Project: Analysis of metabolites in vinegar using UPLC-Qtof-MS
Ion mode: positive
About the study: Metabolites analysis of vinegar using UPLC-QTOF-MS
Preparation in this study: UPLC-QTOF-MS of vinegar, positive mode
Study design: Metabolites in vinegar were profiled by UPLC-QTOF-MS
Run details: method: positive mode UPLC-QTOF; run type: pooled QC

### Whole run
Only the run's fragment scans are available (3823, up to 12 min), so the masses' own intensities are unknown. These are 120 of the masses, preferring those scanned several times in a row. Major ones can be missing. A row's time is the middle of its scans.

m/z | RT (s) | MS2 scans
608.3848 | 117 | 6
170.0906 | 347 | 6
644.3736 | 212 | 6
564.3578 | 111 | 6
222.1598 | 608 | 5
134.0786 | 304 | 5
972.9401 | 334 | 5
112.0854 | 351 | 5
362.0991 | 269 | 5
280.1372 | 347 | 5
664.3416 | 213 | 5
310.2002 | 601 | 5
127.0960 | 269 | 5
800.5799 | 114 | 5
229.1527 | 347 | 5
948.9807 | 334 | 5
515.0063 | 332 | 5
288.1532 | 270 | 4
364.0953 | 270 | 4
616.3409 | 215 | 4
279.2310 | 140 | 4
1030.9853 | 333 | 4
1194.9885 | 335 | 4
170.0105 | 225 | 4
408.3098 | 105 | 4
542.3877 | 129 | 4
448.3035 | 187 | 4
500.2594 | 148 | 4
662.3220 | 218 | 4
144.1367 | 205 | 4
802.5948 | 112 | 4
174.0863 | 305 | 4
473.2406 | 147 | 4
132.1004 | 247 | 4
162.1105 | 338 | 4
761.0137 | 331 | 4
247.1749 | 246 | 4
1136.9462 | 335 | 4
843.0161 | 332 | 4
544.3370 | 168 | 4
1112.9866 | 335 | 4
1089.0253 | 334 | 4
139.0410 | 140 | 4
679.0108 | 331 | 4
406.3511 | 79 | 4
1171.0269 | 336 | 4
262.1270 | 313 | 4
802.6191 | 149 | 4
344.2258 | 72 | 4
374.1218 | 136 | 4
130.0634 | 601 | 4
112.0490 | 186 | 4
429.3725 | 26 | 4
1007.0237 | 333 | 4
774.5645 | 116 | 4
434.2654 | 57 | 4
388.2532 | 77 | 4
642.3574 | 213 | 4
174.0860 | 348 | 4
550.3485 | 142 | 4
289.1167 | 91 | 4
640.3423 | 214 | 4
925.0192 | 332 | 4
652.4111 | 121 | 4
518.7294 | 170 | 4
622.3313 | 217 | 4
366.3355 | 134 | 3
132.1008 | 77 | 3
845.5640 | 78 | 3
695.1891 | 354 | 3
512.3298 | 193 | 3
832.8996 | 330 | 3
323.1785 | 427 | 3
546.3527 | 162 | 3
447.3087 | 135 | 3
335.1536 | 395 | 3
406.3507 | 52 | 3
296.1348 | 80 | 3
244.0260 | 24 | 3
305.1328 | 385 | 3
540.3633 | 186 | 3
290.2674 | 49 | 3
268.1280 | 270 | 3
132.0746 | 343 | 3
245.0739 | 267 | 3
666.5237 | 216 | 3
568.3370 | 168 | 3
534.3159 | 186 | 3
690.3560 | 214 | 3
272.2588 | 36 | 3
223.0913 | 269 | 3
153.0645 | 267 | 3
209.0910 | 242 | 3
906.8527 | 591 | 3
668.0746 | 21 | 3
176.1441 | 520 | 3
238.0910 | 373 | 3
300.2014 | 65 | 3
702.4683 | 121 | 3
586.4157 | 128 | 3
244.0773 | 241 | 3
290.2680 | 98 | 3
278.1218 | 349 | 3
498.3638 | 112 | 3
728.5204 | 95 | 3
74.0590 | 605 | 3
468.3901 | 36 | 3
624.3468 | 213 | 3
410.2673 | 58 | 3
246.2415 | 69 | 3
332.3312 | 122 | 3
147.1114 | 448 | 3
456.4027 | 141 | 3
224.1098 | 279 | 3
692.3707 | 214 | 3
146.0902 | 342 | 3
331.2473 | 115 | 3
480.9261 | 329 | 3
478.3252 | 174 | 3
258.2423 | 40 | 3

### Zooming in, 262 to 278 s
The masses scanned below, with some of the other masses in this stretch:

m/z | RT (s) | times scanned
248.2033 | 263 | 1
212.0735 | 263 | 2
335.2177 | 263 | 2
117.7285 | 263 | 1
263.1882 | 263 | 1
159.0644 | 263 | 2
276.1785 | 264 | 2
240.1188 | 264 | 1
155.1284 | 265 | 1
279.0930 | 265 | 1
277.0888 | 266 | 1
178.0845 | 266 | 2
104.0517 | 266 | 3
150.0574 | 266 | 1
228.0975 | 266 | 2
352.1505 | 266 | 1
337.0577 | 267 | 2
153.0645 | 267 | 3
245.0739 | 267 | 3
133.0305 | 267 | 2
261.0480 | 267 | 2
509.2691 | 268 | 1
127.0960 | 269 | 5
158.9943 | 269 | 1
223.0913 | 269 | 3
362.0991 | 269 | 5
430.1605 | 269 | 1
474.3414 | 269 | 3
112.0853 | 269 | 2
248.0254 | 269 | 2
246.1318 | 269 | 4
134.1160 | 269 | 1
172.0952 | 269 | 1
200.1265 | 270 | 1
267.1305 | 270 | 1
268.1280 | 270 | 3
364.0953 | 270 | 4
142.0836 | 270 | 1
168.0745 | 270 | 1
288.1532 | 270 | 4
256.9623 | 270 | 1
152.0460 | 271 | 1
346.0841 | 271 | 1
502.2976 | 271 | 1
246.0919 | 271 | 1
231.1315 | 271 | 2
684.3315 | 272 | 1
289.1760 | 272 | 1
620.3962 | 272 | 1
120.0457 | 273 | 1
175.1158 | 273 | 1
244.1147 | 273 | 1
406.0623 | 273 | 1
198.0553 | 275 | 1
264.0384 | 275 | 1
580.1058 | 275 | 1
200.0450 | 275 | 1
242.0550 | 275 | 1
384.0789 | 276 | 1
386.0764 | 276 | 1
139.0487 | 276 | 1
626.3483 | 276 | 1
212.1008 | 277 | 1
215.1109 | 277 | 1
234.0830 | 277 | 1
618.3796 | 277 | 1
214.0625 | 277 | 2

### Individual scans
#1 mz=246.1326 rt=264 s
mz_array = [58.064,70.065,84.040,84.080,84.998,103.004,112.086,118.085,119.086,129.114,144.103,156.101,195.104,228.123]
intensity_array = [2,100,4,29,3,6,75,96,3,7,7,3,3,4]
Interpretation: The ion is C11H20NO5+. This scan alone may not settle the call.
Peaks:
- 70.065: C4H8N+
- 84.080: C5H10N+
- 118.085: C5H12NO2+
- 144.103: C7H14NO2+

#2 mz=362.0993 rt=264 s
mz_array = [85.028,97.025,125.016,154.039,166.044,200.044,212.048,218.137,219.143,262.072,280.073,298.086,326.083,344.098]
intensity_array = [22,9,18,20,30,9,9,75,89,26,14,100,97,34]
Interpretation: The ion is C15H21ClNO7+. This scan alone may not settle the call.

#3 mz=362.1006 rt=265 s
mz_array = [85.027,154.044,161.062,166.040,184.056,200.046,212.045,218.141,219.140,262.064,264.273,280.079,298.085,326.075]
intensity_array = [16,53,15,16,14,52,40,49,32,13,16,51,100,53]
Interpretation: Ion C15H21ClNO7+, likely [M+H]+ of C15H20ClNO7; structure open. This scan alone may not settle the call.
Peaks:
- 85.027: C4H5O2+
- 166.040: C9H9ClN+
- 200.046: C9H11ClNO2+
- 212.045: C10H11ClNO2+
- 262.064: C14H13ClNO2+
- 280.079: C13H14NO6+
- 298.085: C14H17ClNO4+
- 326.075: C15H17ClNO5+

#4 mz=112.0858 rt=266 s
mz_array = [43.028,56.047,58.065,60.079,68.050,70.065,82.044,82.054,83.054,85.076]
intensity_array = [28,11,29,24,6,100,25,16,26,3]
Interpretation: Ion C5H10N3+, likely [M+H]+ of C5H9N3; structure open.
Chance of each structure for C5H9N3 [M+H]+:
- 6-methyl-4,5-dihydropyrimidin-2-amine, CC1=NC(N)=NCC1 0.08
- Histamine, NCCc1c[nH]cn1 0.07
- 2,5-dihydropyrrole-1-carboximidamide, N=C(N)N1CC=CC1 0.05
- 4,5-dimethyl-1H-imidazol-2-amine, Cc1nc(N)[nH]c1C 0.04
- none of these 0.76
Peaks:
- 58.065: C3H8N+
- 68.050: C4H6N+
- 70.065: C4H8N+

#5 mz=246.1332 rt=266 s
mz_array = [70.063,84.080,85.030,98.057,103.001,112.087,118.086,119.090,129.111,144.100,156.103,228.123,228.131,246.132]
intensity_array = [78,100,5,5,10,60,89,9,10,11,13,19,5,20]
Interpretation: The ion is C11H20NO5+. This scan alone may not settle the call.
Peaks:
- 70.063: C4H8N+
- 84.080: C5H10N+
- 103.001: C3H3O4+
- 118.086: C5H12NO2+
- 144.100: C7H14NO2+
- 228.123: C11H18NO4+
- 246.132: precursor

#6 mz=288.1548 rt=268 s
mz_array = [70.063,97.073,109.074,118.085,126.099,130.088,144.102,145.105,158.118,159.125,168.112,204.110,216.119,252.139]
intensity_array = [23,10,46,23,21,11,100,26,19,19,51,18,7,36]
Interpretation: Ion C12H22N3O5+, likely [M+H]+ of C12H21N3O5; structure open. This scan alone may not settle the call.
Chance of each structure for C12H21N3O5 [M+H]+:
- CN(CCc1c[nH]cn1)C(C=O)C(O)C(O)C(O)CO (in silico) 0.12
- none of these 0.88
Peaks:
- 70.063: C4H8N+
- 109.074: C6H9N2+
- 118.085: C5H12NO2+
- 144.102: C7H14NO2+
- 158.118: C8H16NO2+
- 168.112: C8H14N3O+
- 216.119: C10H18NO4+

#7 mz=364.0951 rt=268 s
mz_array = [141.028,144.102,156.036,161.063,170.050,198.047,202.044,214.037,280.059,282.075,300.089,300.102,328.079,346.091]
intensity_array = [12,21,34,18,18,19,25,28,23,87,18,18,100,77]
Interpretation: Ion formula probably C15H21ClNO7+. The selected precursor is its M+2 isotope peak.

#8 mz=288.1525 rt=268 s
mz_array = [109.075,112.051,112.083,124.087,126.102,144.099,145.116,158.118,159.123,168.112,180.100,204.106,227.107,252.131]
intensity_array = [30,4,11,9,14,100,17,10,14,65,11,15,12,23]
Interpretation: Ion C12H22N3O5+, likely [M+H]+ of C12H21N3O5; structure open. This scan alone may not settle the call.
Chance of each structure for C12H21N3O5 [M+H]+:
- CN(CCc1c[nH]cn1)C(C=O)C(O)C(O)C(O)CO (in silico) 0.13
- none of these 0.87
Peaks:
- 109.075: C6H9N2+
- 124.087: C6H10N3+
- 126.102: C6H12N3+
- 144.099: C7H14NO2+
- 158.118: C8H16NO2+
- 168.112: C8H14N3O+
- 180.100: C10H14NO2+
- 252.131: C12H18N3O3+

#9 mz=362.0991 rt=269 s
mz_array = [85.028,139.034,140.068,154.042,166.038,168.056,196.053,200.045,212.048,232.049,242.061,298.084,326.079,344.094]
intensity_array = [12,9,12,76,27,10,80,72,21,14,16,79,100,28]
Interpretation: Ion C15H21ClNO7+, likely [M+H]+ of C15H20ClNO7; structure open. Class: Carboxylic acids and derivatives.
Chance of each structure for C15H20ClNO7 [M+H]+:
- O=C(O)C(Cc1ccc(Cl)cc1)NCC1(O)OC(CO)C(O)C1O (in silico) 0.06
- O=C(O)C(Cc1ccc(Cl)cc1)NCC1(O)OCC(O)C(O)C1O (in silico) 0.04
- none of these 0.90
Peaks:
- 85.028: C4H5O2+
- 140.068: C7H10NO2+
- 154.042: C8H9ClN+
- 168.056: C9H11ClN+
- 196.053: C10H11ClNO+
- 200.045: C9H11ClNO2+
- 212.048: C10H11ClNO2+
- 298.084: C14H17ClNO4+
- 326.079: C15H17ClNO5+

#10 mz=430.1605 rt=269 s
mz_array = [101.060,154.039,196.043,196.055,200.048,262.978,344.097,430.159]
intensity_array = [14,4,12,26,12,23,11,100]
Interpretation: Formula candidates: C20H29ClNO7+ 0.08; C19H29NO8P+ 0.08.

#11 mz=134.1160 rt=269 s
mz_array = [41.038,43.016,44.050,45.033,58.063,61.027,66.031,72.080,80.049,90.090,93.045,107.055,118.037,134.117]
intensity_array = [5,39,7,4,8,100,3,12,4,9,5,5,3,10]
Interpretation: Ion formula probably C6H16NO2+. This spectrum alone may not be enough to confirm it.
Chance of each structure for C6H16NO2 [M]+:
- bis(2-hydroxyethyl)-dimethylazanium, C[N+](C)(CCO)CCO 0.21
- none of these 0.79
Peaks:
- 41.038: C3H5+
- 43.016: C2H3O+
- 44.050: C2H6N+
- 61.027: C2H5O2+
- 72.080: C4H10N+
- 90.090: C4H12NO+
- 134.117: precursor

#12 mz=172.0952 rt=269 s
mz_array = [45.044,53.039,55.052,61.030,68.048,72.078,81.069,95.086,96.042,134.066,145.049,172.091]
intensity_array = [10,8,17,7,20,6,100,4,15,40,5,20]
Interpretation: Ion C8H14NO3+, likely [M+H]+ of C8H13NO3; structure open.
Peaks:
- 53.039: C4H5+
- 55.052: C4H7+
- 61.030: C2H5O2+
- 68.048: C4H6N+
- 81.069: C6H9+

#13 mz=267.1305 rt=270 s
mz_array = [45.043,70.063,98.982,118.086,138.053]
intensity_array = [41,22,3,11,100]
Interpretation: Low-mass fragments fit 118.086 C5H12NO2+, 70.063 C4H8N+. Formula candidates: C13H19N2O4+ 0.18.

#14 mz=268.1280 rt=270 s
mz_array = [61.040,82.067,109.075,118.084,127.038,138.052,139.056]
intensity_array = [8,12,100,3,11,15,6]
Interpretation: Formula candidates: C12H18N3O4+ 0.54. Top candidate: [M+H]+ of C12H17N3O4. If C12H18N3O4+: assigned ions: 127.038 C6H7O3+, 109.075 C6H9N2+.

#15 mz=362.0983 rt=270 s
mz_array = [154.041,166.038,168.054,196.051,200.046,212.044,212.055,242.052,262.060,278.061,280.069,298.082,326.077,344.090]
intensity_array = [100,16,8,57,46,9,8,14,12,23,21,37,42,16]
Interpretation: Ion C15H21ClNO7+, likely [M+H]+ of C15H20ClNO7; structure open.
Chance of each structure for C15H20ClNO7 [M+H]+:
- O=C(O)C(Cc1ccc(Cl)cc1)NCC1(O)OC(CO)C(O)C1O (in silico) 0.06
- O=C(O)C(Cc1ccc(Cl)cc1)NCC1(O)OCC(O)C(O)C1O (in silico) 0.04
- none of these 0.90
Peaks:
- 154.041: C8H9ClN+
- 196.051: C10H11ClNO+
- 200.046: C9H11ClNO2+
- 212.055: C9H10NO5+
- 262.060: C14H13ClNO2+
- 298.082: C14H17ClNO4+
- 326.077: C15H17ClNO5+
- 344.090: C15H19ClNO6+

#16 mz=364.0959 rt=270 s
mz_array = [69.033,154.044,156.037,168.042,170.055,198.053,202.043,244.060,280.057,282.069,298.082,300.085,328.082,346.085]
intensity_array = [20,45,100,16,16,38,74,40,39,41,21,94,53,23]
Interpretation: Ion formula probably C12H18N3O10+.
Peaks:
- 69.033: C4H5O+
- 168.042: C11H6NO+
- 170.055: C6H8N3O3+
- 202.043: C6H8N3O5+
- 280.057: C11H10N3O6+
- 282.069: C11H12N3O6+
- 346.085: C12H16N3O9+

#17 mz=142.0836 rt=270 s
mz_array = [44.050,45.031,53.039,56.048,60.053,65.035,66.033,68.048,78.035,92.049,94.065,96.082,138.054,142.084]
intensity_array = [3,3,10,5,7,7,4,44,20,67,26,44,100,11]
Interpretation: Low-mass fragments fit 56.048 C3H6N+.

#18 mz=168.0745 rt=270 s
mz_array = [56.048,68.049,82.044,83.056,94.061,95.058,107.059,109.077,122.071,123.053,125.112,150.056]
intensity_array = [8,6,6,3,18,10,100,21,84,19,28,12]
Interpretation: Ion formula probably C7H10N3O2+.
Peaks:
- 56.048: C3H6N+
- 68.049: C4H6N+
- 107.059: C6H7N2+
- 122.071: C6H8N3+
- 123.053: C6H7N2O+

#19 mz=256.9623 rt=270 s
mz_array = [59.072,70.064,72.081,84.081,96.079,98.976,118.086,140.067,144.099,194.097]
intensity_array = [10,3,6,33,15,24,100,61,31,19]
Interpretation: Not annotated.

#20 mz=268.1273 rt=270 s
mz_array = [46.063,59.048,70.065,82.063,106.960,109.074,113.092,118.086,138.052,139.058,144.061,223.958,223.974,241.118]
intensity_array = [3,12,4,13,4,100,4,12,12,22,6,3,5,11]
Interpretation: Mass differences fit HCN to 241.118. Formula candidates: C12H18N3O4+ 0.53. Top candidate: [M+H]+ of C12H17N3O4. If C12H18N3O4+: assigned product ions: 241.118 C11H17N2O4+, 138.052 C7H8NO2+, 118.086 C5H12NO2+, 109.074 C6H9N2+, 70.065 C4H8N+, 59.048 C3H7O+.

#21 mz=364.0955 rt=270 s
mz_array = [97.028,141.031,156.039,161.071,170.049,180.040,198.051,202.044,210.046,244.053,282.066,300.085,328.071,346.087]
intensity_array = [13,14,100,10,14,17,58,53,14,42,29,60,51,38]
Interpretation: Ion formula probably C12H18N3O10+.
Peaks:
- 97.028: C5H5O2+
- 156.039: C5H6N3O3+
- 161.071: C9H9N2O+
- 180.040: C7H6N3O3+
- 198.051: C7H8N3O4+
- 202.044: C6H8N3O5+
- 244.053: C8H10N3O6+
- 346.087: C12H16N3O9+

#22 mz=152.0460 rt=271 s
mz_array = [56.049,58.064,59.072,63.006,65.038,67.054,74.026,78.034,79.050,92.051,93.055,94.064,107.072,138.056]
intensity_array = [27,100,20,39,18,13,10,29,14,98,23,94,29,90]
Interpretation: Low-mass fragments fit 58.064 C3H8N+, 56.049 C3H6N+.

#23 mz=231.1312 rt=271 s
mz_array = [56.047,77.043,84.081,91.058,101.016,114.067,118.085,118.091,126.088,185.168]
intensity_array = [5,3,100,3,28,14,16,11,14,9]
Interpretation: Low-mass fragments fit 118.085 C5H12NO2+. Formula candidates: C10H19N2O4+ 0.09.

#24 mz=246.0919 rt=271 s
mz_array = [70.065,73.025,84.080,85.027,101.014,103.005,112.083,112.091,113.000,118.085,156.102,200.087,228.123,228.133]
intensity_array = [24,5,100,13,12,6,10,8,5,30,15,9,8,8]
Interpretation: Low-mass fragments fit 118.085 C5H12NO2+, 84.080 C5H10N+, 70.065 C4H8N+.

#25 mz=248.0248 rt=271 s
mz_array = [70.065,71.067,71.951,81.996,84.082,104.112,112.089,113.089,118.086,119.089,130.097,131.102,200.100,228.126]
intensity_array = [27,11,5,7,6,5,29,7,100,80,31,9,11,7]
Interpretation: Unknown.

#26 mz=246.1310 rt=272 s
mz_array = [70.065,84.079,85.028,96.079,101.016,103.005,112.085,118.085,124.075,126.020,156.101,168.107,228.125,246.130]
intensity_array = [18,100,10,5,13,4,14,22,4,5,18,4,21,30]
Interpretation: The ion is C11H20NO5+.
Peaks:
- 70.065: C4H8N+
- 84.079: C5H10N+
- 85.028: C4H5O2+
- 96.079: C6H10N+
- 118.085: C5H12NO2+
- 126.020: C5H4NO3+
- 156.101: C8H14NO2+
- 246.130: precursor

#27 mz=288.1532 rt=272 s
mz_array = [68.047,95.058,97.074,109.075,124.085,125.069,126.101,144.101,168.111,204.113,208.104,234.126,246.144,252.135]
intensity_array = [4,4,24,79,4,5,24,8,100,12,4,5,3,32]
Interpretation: Ion C12H22N3O5+, likely [M+H]+ of C12H21N3O5; structure open.
Chance of each structure for C12H21N3O5 [M+H]+:
- CN(CCc1c[nH]cn1)C(C=O)C(O)C(O)C(O)CO (in silico) 0.15
- none of these 0.85
Peaks:
- 68.047: C4H6N+
- 95.058: C5H7N2+
- 97.074: C5H9N2+
- 109.075: C6H9N2+
- 125.069: C6H9N2O+
- 126.101: C6H12N3+
- 144.101: C7H14NO2+
- 168.111: C8H14N3O+
- 204.113: C11H14N3O+
- 252.135: C12H18N3O3+

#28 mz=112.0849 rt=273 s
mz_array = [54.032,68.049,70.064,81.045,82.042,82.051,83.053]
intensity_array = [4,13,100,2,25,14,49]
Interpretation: Ion C5H10N3+, likely [M+H]+ of C5H9N3; structure open. This scan alone may not settle the call.
Chance of each structure for C5H9N3 [M+H]+:
- 6-methyl-4,5-dihydropyrimidin-2-amine, CC1=NC(N)=NCC1 0.15
- Histamine, NCCc1c[nH]cn1 0.06
- 2,5-dihydropyrrole-1-carboximidamide, N=C(N)N1CC=CC1 0.05
- 4,5-dimethyl-1H-imidazol-2-amine, Cc1nc(N)[nH]c1C 0.03
- none of these 0.71
Peaks:
- 68.049: C4H6N+
- 70.064: C4H8N+

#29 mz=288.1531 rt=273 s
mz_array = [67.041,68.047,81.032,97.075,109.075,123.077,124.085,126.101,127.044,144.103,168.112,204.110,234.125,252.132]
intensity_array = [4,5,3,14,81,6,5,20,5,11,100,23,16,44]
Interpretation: Ion C12H22N3O5+, likely [M+H]+ of C12H21N3O5; structure open.
Chance of each structure for C12H21N3O5 [M+H]+:
- CN(CCc1c[nH]cn1)C(C=O)C(O)C(O)C(O)CO (in silico) 0.15
- none of these 0.85
Peaks:
- 68.047: C4H6N+
- 97.075: C5H9N2+
- 109.075: C6H9N2+
- 123.077: C3H11N2O3+
- 124.085: C6H10N3+
- 126.101: C6H12N3+
- 144.103: C7H14NO2+
- 168.112: C8H14N3O+
- 204.110: C11H14N3O+
- 234.125: C12H16N3O2+
- 252.132: C12H18N3O3+

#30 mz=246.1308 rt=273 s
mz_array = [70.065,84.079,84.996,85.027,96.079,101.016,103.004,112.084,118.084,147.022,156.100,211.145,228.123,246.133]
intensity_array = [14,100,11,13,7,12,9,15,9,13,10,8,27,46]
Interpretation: The ion is C11H20NO5+.
Peaks:
- 70.065: C4H8N+
- 84.079: C5H10N+
- 85.027: C4H5O2+
- 96.079: C6H10N+
- 156.100: C8H14NO2+
- 228.123: C11H18NO4+
- 246.133: precursor

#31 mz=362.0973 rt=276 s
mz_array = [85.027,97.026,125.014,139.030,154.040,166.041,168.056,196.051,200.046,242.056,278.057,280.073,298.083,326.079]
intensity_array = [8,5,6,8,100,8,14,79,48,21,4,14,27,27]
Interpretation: Ion C15H21ClNO7+, likely [M+H]+ of C15H20ClNO7; structure open.
Chance of each structure for C15H20ClNO7 [M+H]+:
- O=C(O)C(Cc1ccc(Cl)cc1)NCC1(O)OC(CO)C(O)C1O (in silico) 0.06
- O=C(O)C(Cc1ccc(Cl)cc1)NCC1(O)OCC(O)C(O)C1O (in silico) 0.04
- none of these 0.90
Peaks:
- 85.027: C4H5O2+
- 97.026: C5H5O2+
- 125.014: C7H6Cl+
- 139.030: C8H8Cl+
- 154.040: C8H9ClN+
- 166.041: C9H9ClN+
- 168.056: C9H11ClN+
- 196.051: C10H11ClNO+
- 200.046: C9H11ClNO2+
- 242.056: C11H13ClNO3+
- 278.057: C14H13ClNO3+
- 280.073: C14H15ClNO3+
- 298.083: C14H17ClNO4+
- 326.079: C15H17ClNO5+

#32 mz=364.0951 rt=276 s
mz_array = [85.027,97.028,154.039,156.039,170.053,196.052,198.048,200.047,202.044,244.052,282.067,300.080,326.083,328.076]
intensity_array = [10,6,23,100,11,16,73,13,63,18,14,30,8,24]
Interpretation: Ion formula probably C12H18N3O10+.
Peaks:
- 85.027: C4H5O2+
- 97.028: C5H5O2+
- 156.039: C5H6N3O3+
- 170.053: C6H8N3O3+
- 196.052: C11H6N3O+
- 202.044: C6H8N3O5+
- 300.080: C11H14N3O7+
- 326.083: C9H16N3O10+
- 328.076: C12H14N3O8+

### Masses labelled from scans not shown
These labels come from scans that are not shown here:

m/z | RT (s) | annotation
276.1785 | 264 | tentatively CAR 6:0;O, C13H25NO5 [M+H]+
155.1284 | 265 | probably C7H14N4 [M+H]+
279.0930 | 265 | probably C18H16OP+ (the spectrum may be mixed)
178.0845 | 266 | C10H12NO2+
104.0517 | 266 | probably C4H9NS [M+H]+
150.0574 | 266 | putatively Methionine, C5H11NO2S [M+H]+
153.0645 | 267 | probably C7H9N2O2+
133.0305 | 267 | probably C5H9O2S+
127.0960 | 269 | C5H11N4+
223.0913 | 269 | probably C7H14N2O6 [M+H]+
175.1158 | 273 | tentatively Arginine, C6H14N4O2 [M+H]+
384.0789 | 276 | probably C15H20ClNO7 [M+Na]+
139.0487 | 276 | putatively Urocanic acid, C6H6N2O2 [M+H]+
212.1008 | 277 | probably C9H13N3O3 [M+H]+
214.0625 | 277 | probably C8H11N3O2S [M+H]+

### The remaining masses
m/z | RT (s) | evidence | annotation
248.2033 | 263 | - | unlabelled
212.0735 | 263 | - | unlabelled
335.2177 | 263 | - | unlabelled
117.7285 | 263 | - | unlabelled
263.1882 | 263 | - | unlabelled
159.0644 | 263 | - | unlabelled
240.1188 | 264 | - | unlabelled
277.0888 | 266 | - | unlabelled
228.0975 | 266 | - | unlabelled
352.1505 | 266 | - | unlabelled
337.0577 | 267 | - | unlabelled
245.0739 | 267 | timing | probably [M+Na]+ of the molecule that gives 223.0913 (C7H14N2O6)
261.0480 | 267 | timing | probably [M+K]+ of the molecule that gives 223.0913 (C7H14N2O6)
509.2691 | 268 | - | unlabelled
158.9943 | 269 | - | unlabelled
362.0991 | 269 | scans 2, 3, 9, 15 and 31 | probably C15H20ClNO7 [M+H]+
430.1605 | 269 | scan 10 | unlabelled
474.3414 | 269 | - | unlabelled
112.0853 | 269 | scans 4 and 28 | probably C5H9N3 [M+H]+
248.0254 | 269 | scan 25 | unlabelled
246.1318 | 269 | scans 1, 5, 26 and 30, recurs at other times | probably C11H20NO5+ (perhaps background, or a peak's tail)
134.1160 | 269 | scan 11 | tentatively C6H16NO2+
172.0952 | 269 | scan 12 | probably C8H13NO3 [M+H]+
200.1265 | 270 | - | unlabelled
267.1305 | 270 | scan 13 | unlabelled
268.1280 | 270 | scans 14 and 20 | unlabelled
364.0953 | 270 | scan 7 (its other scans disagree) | perhaps an isotope peak of C15H21ClNO7+
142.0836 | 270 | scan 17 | unlabelled
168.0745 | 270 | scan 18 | tentatively C7H10N3O2+
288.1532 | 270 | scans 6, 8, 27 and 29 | probably C12H21N3O5 [M+H]+
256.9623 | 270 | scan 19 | unlabelled
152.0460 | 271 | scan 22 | unlabelled
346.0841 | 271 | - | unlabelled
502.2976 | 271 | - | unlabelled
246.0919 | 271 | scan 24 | unlabelled
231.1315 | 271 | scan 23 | unlabelled
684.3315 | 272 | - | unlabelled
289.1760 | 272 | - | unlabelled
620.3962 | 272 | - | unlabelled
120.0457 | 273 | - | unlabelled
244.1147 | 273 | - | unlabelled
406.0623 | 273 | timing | probably [M+2Na-H]+ of the molecule that gives 362.0991 (C15H20ClNO7)
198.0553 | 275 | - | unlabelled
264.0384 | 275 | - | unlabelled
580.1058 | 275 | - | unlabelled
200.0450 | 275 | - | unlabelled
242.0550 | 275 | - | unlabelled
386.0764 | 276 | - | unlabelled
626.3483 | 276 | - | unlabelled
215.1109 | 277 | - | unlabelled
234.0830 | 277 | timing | probably [M+Na]+ of the molecule that gives 212.1008 (C9H13N3O3)
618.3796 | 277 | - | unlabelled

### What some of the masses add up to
- At 269 s, 3 masses probably come from one molecule, C7H14N2O6: 223.0913 [M+H]+, 245.0739 [M+Na]+ and 261.0480 [M+K]+.
- At 269 s, 2 masses probably come from one molecule, C15H20ClNO7: 362.0991 [M+H]+ and 406.0623 [M+2Na-H]+.
- At 277 s, 2 masses probably come from one molecule, C9H13N3O3: 212.1008 [M+H]+ and 234.0830 [M+Na]+.